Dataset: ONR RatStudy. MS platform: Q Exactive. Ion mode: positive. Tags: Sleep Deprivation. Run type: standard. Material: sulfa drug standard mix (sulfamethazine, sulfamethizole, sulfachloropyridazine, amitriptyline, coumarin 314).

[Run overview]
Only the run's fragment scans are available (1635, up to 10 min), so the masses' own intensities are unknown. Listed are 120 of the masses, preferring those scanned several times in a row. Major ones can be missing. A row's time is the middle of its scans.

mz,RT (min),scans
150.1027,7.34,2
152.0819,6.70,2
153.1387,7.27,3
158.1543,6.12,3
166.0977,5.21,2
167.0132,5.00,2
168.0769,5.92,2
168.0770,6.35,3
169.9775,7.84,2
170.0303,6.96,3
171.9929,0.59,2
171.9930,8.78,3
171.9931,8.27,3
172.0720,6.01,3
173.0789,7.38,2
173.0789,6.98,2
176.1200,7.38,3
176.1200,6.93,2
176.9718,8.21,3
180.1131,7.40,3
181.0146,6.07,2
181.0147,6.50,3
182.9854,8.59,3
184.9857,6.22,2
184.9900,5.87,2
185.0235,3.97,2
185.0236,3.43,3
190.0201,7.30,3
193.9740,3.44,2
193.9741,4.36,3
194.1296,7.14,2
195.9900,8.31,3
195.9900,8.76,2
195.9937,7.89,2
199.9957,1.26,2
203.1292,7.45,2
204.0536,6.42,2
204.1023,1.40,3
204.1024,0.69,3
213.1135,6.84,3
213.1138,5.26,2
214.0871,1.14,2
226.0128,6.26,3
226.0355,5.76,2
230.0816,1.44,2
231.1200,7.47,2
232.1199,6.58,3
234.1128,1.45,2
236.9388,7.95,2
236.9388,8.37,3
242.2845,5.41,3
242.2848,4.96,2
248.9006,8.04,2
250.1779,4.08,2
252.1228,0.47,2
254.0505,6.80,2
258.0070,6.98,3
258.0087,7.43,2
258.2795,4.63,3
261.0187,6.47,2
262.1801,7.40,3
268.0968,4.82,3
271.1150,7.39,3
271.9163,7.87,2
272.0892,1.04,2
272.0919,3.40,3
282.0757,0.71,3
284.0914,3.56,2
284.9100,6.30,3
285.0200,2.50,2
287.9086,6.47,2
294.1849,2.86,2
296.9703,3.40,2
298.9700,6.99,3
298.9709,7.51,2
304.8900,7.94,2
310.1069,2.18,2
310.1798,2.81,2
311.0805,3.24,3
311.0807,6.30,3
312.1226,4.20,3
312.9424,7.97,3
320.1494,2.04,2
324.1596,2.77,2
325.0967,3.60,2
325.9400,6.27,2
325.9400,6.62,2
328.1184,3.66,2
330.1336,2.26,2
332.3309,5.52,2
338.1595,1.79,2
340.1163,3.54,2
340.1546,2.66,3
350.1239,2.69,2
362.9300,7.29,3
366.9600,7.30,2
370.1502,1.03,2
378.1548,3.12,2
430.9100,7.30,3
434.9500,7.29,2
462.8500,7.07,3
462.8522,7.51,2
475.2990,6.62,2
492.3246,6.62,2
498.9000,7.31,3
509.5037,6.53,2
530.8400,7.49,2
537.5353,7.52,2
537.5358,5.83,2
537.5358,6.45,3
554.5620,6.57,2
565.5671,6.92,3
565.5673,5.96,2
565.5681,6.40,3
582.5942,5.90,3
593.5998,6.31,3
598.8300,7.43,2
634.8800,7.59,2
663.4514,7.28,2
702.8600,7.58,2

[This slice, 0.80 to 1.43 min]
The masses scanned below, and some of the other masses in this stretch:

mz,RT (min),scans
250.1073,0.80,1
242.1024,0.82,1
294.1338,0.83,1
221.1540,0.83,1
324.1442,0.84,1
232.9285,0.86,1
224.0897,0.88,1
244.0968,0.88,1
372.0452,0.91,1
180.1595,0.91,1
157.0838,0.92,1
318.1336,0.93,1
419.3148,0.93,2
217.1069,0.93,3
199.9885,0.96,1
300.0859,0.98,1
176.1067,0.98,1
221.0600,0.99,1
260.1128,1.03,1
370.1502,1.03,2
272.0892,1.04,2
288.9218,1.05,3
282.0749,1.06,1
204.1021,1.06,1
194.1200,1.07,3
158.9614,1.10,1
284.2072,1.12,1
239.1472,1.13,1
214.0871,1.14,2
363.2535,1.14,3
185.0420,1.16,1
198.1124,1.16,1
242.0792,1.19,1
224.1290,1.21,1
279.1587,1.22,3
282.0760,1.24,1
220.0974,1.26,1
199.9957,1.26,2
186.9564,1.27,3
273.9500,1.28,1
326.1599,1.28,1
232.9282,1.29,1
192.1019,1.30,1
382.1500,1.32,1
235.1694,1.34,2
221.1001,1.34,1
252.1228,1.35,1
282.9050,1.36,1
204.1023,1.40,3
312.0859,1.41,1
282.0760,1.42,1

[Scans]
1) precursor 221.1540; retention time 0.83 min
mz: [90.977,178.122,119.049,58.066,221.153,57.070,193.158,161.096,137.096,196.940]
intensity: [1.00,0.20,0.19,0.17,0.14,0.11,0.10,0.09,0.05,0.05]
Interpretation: Composition C14H21O2+; not identified further. Some main peaks are unassigned, so the spectrum may be mixed.

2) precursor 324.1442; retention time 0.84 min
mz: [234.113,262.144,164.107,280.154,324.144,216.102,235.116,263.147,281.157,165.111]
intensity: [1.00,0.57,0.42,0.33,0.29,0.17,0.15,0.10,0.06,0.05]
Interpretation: Ion formula probably C16H22NO6+. Confidence 0.63.
Annotated peaks:
- 164.107 = C10H14NO+
- 216.102 = C13H14NO2+
- 234.113 = C13H16NO3+
- 262.144 = C15H20NO3+
- 280.154 = C15H22NO4+
- 324.144 = C16H22NO6+ precursor

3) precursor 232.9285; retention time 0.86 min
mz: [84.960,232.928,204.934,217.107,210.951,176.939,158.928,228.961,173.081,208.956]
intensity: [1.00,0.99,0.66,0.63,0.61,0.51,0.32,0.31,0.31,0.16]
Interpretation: Likely inorganic or metal-containing ion. Confidence 0.80.

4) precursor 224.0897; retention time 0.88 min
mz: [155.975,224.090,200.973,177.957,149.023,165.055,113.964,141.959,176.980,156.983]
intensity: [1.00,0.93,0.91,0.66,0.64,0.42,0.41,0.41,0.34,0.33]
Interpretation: Composition C9H15NNaO4+; not identified further. This ion alone may not settle the call. Some main peaks are unassigned, so the spectrum may be mixed.

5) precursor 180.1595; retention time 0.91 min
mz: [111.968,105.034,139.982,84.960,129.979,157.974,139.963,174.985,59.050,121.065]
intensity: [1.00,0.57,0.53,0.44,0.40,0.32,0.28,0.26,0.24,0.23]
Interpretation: Likely inorganic or metal-containing ion. This scan alone may not settle the call. Confidence 0.78.

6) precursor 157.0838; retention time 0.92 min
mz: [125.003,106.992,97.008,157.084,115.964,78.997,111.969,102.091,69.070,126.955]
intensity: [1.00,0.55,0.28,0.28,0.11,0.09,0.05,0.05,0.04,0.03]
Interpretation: Ion formula probably C6H14NaO3+. This spectrum alone may not be enough to confirm it. Some main peaks are unassigned, so the spectrum may be mixed.

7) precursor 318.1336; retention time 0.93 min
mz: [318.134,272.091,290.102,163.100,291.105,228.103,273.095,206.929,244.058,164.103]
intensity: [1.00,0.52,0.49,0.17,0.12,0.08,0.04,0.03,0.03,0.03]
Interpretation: C17H20NO5+; most likely C17H19NO5 as [M+H]+. No structure assigned. Confidence 0.86.
Annotated peaks:
- 163.100 = C10H13NO+•
- 228.103 = C14H14NO2+
- 272.091 = C15H14NO4+
- 290.102 = C15H16NO5+
- 318.134 = C17H20NO5+ precursor

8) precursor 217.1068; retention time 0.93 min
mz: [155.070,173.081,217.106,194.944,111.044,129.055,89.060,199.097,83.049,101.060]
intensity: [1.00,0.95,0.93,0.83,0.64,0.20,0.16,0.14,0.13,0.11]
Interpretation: [M+H]+ of C10H16O5; best candidate, uncertain: Lactone G (AA-DEG), O=C1CCCCC(=O)OCCOCCO1. This scan alone may not settle the call. Confidence 0.66.
Candidates for C10H16O5 [M+H]+, with the chance of each:
- Lactone G (AA-DEG), O=C1CCCCC(=O)OCCOCCO1: 0.66
- other: 0.34
Annotated peaks:
- 83.049 = C5H7O+
- 89.060 = C4H9O2+
- 101.060 = C5H9O2+
- 111.044 = C6H7O2+
- 129.055 = C6H9O3+
- 155.070 = C8H11O3+
- 173.081 = C8H13O4+
- 199.097 = C10H15O4+
- 217.106 = C10H17O5+ precursor

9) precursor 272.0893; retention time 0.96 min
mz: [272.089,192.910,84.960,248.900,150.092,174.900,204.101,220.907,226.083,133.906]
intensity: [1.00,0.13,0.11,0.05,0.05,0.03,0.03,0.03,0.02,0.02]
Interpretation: Likely inorganic or metal-containing ion. Confidence 0.80.

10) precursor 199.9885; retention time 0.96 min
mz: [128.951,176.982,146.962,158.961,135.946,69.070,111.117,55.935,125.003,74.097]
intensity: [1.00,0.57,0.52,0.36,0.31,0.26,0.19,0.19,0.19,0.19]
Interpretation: Likely inorganic or metal-containing ion. Confidence 0.80.

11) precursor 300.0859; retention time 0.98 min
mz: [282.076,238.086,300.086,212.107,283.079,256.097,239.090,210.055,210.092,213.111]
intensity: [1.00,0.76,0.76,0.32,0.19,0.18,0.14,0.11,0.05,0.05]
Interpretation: C16H14NO5+; most likely C16H13NO5 as [M+H]+. No structure assigned. Confidence 0.91.
Annotated peaks:
- 210.055 = C13H8NO2+
- 210.092 = C14H12NO+
- 212.107 = C14H14NO+
- 238.086 = C15H12NO2+
- 256.097 = C15H14NO3+
- 282.076 = C16H12NO4+
- 300.086 = C16H14NO5+ precursor

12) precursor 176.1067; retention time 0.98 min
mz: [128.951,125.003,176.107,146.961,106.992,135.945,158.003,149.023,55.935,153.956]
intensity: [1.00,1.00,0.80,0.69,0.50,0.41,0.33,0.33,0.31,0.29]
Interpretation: No annotation.

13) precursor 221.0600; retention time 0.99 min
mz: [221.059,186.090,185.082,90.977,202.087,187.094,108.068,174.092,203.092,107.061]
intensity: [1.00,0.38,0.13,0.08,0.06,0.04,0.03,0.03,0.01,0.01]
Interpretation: C10H10ClN4+; most likely C10H9ClN4 as [M+H]+. No structure assigned. Confidence 0.84.
Candidates for C10H9ClN4 [M+H]+, with the chance of each:
- 4-N-(6-chloropyridazin-3-yl)benzene-1,4-diamine, Nc1ccc(Nc2ccc(Cl)nn2)cc1: 0.07
- Nc1ccc(Nc2nccc(Cl)n2)cc1 (in silico): 0.06
- 4-N-(5-chloropyrimidin-2-yl)benzene-1,4-diamine, Nc1ccc(Nc2ncc(Cl)cn2)cc1: 0.06
- other: 0.81
Annotated peaks:
- 185.082 = C10H9N4+
- 186.090 = C10H10N4+•
- 221.059 = C10H10ClN4+ precursor

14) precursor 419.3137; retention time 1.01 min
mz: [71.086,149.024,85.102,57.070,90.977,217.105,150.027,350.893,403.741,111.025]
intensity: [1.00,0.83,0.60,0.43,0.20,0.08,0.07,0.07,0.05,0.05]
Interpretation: C26H43O4+; most likely C26H42O4 as [M+H]+. No structure assigned. Confidence 0.97.
Annotated peaks:
- 57.070 = C4H9+
- 71.086 = C5H11+
- 85.102 = C6H13+
- 149.024 = C8H5O3+

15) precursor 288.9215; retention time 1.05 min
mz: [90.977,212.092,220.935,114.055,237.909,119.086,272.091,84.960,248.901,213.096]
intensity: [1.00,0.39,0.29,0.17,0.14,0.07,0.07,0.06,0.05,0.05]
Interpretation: Likely inorganic or metal-containing ion. This scan alone may not settle the call. Confidence 0.76.

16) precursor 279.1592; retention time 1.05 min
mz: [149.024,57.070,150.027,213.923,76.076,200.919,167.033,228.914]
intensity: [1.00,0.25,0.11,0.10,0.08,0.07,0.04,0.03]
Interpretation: C16H23O4+; most likely C16H22O4 as [M+H]+. No structure assigned. This scan alone may not settle the call. Confidence 0.84.
Candidates for C16H22O4 [M+H]+, with the chance of each:
- Dibutyl phthalate, CCCCOC(=O)c1ccccc1C(=O)OCCCC: 0.06
- Diisobutyl phthalate, CC(C)COC(=O)c1ccccc1C(=O)OCC(C)C: 0.06
- Octyl hydrogen phthalate, CCCCCCCCOC(=O)c1ccccc1C(=O)O: 0.04
- other: 0.84
Annotated peaks:
- 57.070 = C4H9+
- 149.024 = C8H5O3+

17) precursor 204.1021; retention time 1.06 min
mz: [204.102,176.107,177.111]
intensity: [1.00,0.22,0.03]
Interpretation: Ion formula probably C12H14NO2+. Confidence 0.87.
Annotated peaks:
- 176.107 = C11H14NO+
- 204.102 = C12H14NO2+ precursor

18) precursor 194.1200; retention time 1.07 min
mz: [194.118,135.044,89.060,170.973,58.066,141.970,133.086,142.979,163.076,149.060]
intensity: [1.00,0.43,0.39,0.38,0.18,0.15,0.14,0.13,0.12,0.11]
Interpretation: C11H16NO2+; most likely C11H15NO2 as [M+H]+. No structure assigned. Confidence 0.87.
Annotated peaks:
- 58.066 = C3H8N+
- 135.044 = C8H7O2+
- 149.060 = C9H9O2+
- 163.076 = C10H11O2+
- 194.118 = C11H16NO2+ precursor

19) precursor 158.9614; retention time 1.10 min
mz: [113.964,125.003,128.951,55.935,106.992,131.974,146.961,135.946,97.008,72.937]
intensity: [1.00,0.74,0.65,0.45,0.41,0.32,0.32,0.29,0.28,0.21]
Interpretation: Likely salt cluster ion. Confidence 0.80.

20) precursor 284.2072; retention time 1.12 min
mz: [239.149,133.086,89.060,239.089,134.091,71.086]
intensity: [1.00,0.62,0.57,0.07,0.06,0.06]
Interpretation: [M+NH4]+ of C12H26O6; best candidate, uncertain: 3,6,9,12,15-Pentaoxaheptadecan-1-ol, CCOCCOCCOCCOCCOCCO. Confidence 0.54.
Candidates for C12H26O6 [M+NH4]+, with the chance of each:
- 3,6,9,12,15-Pentaoxaheptadecan-1-ol, CCOCCOCCOCCOCCOCCO: 0.54
- other: 0.46
Annotated peaks:
- 71.086 = C5H11+
- 89.060 = C4H9O2+
- 133.086 = C6H13O3+
- 239.149 = C10H23O6+

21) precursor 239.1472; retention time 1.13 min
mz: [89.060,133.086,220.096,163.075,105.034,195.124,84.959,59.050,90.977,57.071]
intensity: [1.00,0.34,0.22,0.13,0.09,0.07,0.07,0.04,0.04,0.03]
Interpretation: [M+H]+ of C10H22O6; best candidate, uncertain: pentaethylene glycol, OCCOCCOCCOCCOCCO. Confidence 0.53.
Candidates for C10H22O6 [M+H]+, with the chance of each:
- pentaethylene glycol, OCCOCCOCCOCCOCCO: 0.53
- other: 0.47
Annotated peaks:
- 59.050 = C3H7O+
- 89.060 = C4H9O2+
- 105.034 = C7H5O+
- 133.086 = C6H13O3+
- 195.124 = C8H19O5+

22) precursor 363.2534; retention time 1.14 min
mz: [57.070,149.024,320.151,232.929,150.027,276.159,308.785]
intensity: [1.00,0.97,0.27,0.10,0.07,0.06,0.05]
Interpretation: C22H35O4+; most likely C22H34O4 as [M+H]+. No structure assigned. Confidence 0.98.
Candidates for C22H34O4 [M+H]+, with the chance of each:
- Diisoheptyl phthalate, CC(C)CCCCOC(=O)c1ccccc1C(=O)OCCCCC(C)C: 0.24
- Diheptyl phthalate, CCCCCCCOC(=O)c1ccccc1C(=O)OCCCCCCC: 0.23
- other: 0.53
Annotated peaks:
- 57.070 = C4H9+
- 149.024 = C8H5O3+

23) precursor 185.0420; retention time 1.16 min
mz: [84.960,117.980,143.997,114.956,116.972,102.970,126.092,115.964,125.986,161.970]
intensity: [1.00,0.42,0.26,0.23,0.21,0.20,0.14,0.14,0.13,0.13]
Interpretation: Likely inorganic or metal-containing ion. Confidence 0.80.

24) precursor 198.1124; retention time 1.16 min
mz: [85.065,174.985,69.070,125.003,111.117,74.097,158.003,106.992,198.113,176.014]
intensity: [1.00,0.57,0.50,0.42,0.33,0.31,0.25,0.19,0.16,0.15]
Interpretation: C10H16NO3+; most likely C10H15NO3 as [M+H]+. No structure assigned. Confidence 0.71.
Annotated peaks:
- 69.070 = C5H9+
- 74.097 = C4H12N+
- 85.065 = C5H9O+
- 111.117 = C8H15+
- 198.113 = C10H16NO3+ precursor

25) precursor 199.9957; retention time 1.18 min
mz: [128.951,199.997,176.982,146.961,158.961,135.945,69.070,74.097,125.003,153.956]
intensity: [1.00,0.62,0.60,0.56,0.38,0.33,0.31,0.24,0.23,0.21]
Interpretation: Likely inorganic or metal-containing ion. Confidence 0.80.

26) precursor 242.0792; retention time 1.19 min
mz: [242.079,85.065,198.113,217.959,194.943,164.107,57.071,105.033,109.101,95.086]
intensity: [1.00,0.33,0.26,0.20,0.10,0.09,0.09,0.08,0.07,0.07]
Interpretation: Ion formula probably C12H13NNaO3+. This ion alone may not settle the call.

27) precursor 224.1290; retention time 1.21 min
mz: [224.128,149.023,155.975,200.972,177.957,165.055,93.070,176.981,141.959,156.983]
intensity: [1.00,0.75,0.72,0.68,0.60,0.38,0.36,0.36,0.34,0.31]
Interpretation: Ion formula probably C12H18NO3+. Some main peaks are unassigned, so the spectrum may be mixed.

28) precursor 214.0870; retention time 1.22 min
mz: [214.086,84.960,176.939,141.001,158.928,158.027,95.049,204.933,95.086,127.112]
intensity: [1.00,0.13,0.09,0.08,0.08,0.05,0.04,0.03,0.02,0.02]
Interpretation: No annotation.

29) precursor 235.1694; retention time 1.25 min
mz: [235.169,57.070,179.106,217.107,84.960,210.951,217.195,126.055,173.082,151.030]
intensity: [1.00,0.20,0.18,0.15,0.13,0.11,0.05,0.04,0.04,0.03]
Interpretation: [M+H]+ of C15H22O2; best candidate, uncertain: 3,5-Ditert-butyl-4-hydroxybenzaldehyde, CC(C)(C)c1cc(C=O)cc(C(C)(C)C)c1O.

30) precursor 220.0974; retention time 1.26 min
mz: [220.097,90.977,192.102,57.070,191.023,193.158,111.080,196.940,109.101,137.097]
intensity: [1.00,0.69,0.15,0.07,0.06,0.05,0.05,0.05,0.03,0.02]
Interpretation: Ion formula probably C12H14NO3+.

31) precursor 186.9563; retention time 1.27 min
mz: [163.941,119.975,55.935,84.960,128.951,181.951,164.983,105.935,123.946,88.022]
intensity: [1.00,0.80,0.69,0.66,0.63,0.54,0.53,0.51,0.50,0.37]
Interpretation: Likely inorganic or metal-containing ion. Confidence 0.80.

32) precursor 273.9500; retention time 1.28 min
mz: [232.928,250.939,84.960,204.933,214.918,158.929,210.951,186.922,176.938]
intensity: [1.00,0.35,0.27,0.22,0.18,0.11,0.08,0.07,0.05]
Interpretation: Likely inorganic or metal-containing ion. Confidence 0.80.

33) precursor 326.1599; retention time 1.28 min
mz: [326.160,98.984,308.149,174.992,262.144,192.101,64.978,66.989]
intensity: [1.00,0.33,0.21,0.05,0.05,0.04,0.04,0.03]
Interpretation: Ion formula probably C16H24NO6+.

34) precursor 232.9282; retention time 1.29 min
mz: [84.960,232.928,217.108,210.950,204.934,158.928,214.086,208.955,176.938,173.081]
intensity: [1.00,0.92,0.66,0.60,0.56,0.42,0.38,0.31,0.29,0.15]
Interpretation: Likely inorganic or metal-containing ion. Confidence 0.80.

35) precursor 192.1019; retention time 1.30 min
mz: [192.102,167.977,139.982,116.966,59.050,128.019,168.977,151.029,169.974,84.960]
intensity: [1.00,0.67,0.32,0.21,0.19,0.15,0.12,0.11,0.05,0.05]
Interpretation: Ion formula probably C11H14NO2+. Some main peaks are unassigned, so the spectrum may be mixed.

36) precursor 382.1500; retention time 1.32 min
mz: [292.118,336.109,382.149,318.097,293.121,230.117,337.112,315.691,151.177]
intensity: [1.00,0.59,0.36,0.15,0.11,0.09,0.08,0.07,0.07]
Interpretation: Ion formula probably C18H24NO8+. Confidence 0.50.
Annotated peaks:
- 230.117 = C14H16NO2+
- 292.118 = C15H18NO5+
- 318.097 = C16H16NO6+
- 336.109 = C16H18NO7+
- 382.149 = C18H24NO8+ precursor

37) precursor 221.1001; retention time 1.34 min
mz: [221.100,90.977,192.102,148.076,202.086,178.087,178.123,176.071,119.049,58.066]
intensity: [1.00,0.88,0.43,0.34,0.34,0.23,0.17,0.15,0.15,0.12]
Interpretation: Ion formula probably C12H14NO3+. What was isolated is the M+1 isotope of that ion. Confidence 0.58.

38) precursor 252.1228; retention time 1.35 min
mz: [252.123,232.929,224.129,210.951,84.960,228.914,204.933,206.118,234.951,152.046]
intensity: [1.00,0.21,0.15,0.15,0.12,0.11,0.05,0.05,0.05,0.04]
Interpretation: Mass differences fit CO to 224.129, CH2O2 to 206.118.

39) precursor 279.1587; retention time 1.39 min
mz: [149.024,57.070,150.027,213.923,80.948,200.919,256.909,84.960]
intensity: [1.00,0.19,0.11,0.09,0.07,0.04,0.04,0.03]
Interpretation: C16H23O4+; most likely C16H22O4 as [M+H]+. No structure assigned. Confidence 0.99.
Annotated peaks:
- 57.070 = C4H9+
- 149.024 = C8H5O3+

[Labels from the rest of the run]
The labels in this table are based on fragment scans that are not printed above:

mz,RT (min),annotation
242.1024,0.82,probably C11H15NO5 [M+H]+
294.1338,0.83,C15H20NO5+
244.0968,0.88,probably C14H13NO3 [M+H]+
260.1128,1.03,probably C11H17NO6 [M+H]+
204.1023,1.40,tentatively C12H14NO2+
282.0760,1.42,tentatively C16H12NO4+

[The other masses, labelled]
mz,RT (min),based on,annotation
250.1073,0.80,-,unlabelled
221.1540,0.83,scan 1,probably C14H21O2+ (the spectrum may be mixed)
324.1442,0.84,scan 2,tentatively C16H22NO6+
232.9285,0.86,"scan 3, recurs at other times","probably an inorganic or metal-containing ion (perhaps background, or a peak's tail)"
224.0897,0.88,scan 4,probably C9H15NNaO4+ (the spectrum may be mixed)
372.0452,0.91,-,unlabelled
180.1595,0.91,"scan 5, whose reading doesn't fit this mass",unlabelled
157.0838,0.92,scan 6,tentatively C6H14NaO3+ (the spectrum may be mixed)
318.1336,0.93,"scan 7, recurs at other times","probably C17H19NO5 [M+H]+ (perhaps background, or a peak's tail)"
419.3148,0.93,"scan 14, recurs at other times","probably C26H42O4 [M+H]+ (perhaps background, or a peak's tail)"
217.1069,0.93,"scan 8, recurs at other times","tentatively Lactone G (AA-DEG), C10H16O5 [M+H]+, usually a lab contaminant (perhaps background, or a peak's tail)"
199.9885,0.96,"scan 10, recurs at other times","probably an inorganic or metal-containing ion (perhaps background, or a peak's tail)"
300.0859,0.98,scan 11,probably C16H13NO5 [M+H]+
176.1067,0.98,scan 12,unlabelled
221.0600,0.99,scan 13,probably C10H9ClN4 [M+H]+
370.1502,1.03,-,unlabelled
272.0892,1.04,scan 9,probably an inorganic or metal-containing ion
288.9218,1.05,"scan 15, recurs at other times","probably an inorganic or metal-containing ion (perhaps background, or a peak's tail)"
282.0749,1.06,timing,probably [M+H-H2O]+ of the molecule that gives 300.0859 (C16H13NO5)
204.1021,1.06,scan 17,tentatively C12H14NO2+
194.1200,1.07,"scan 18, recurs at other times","probably C11H15NO2 [M+H]+ (perhaps background, or a peak's tail)"
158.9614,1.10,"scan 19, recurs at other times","probably a salt cluster ion (perhaps background, or a peak's tail)"
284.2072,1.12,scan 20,"tentatively 3,6,9,12,15-Pentaoxaheptadecan-1-ol, C12H26O6 [M+NH4]+, usually a lab contaminant"
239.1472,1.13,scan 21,"tentatively pentaethylene glycol, C10H22O6 [M+H]+, usually a lab contaminant"
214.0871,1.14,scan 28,unlabelled
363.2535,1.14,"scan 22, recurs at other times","probably C22H34O4 [M+H]+ (perhaps background, or a peak's tail)"
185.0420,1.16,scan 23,probably an inorganic or metal-containing ion
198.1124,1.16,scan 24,probably C10H15NO3 [M+H]+
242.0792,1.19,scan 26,tentatively C12H13NNaO3+
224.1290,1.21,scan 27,tentatively C12H18NO3+ (the spectrum may be mixed)
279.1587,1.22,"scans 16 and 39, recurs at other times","probably C16H22O4 [M+H]+ (perhaps background, or a peak's tail)"
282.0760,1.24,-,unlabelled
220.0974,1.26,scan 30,tentatively C12H14NO3+
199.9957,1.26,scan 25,probably an inorganic or metal-containing ion
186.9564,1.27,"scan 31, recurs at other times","probably an inorganic or metal-containing ion (perhaps background, or a peak's tail)"
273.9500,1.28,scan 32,probably an inorganic or metal-containing ion
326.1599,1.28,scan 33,tentatively C16H24NO6+
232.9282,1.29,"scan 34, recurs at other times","probably an inorganic or metal-containing ion (perhaps background, or a peak's tail)"
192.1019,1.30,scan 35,tentatively C11H14NO2+ (the spectrum may be mixed)
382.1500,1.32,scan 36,tentatively C18H24NO8+
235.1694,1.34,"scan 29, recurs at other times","tentatively 3,5-Ditert-butyl-4-hydroxybenzaldehyde, C15H22O2 [M+H]+, usually a lab contaminant (perhaps background, or a peak's tail)"
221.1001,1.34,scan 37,perhaps an isotope peak of C12H14NO3+
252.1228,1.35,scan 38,unlabelled
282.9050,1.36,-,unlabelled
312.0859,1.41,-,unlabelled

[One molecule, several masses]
- At 0.98 min, 2 masses probably come from one molecule, C16H13NO5: 300.0859 [M+H]+ and 282.0749 [M+H-H2O]+.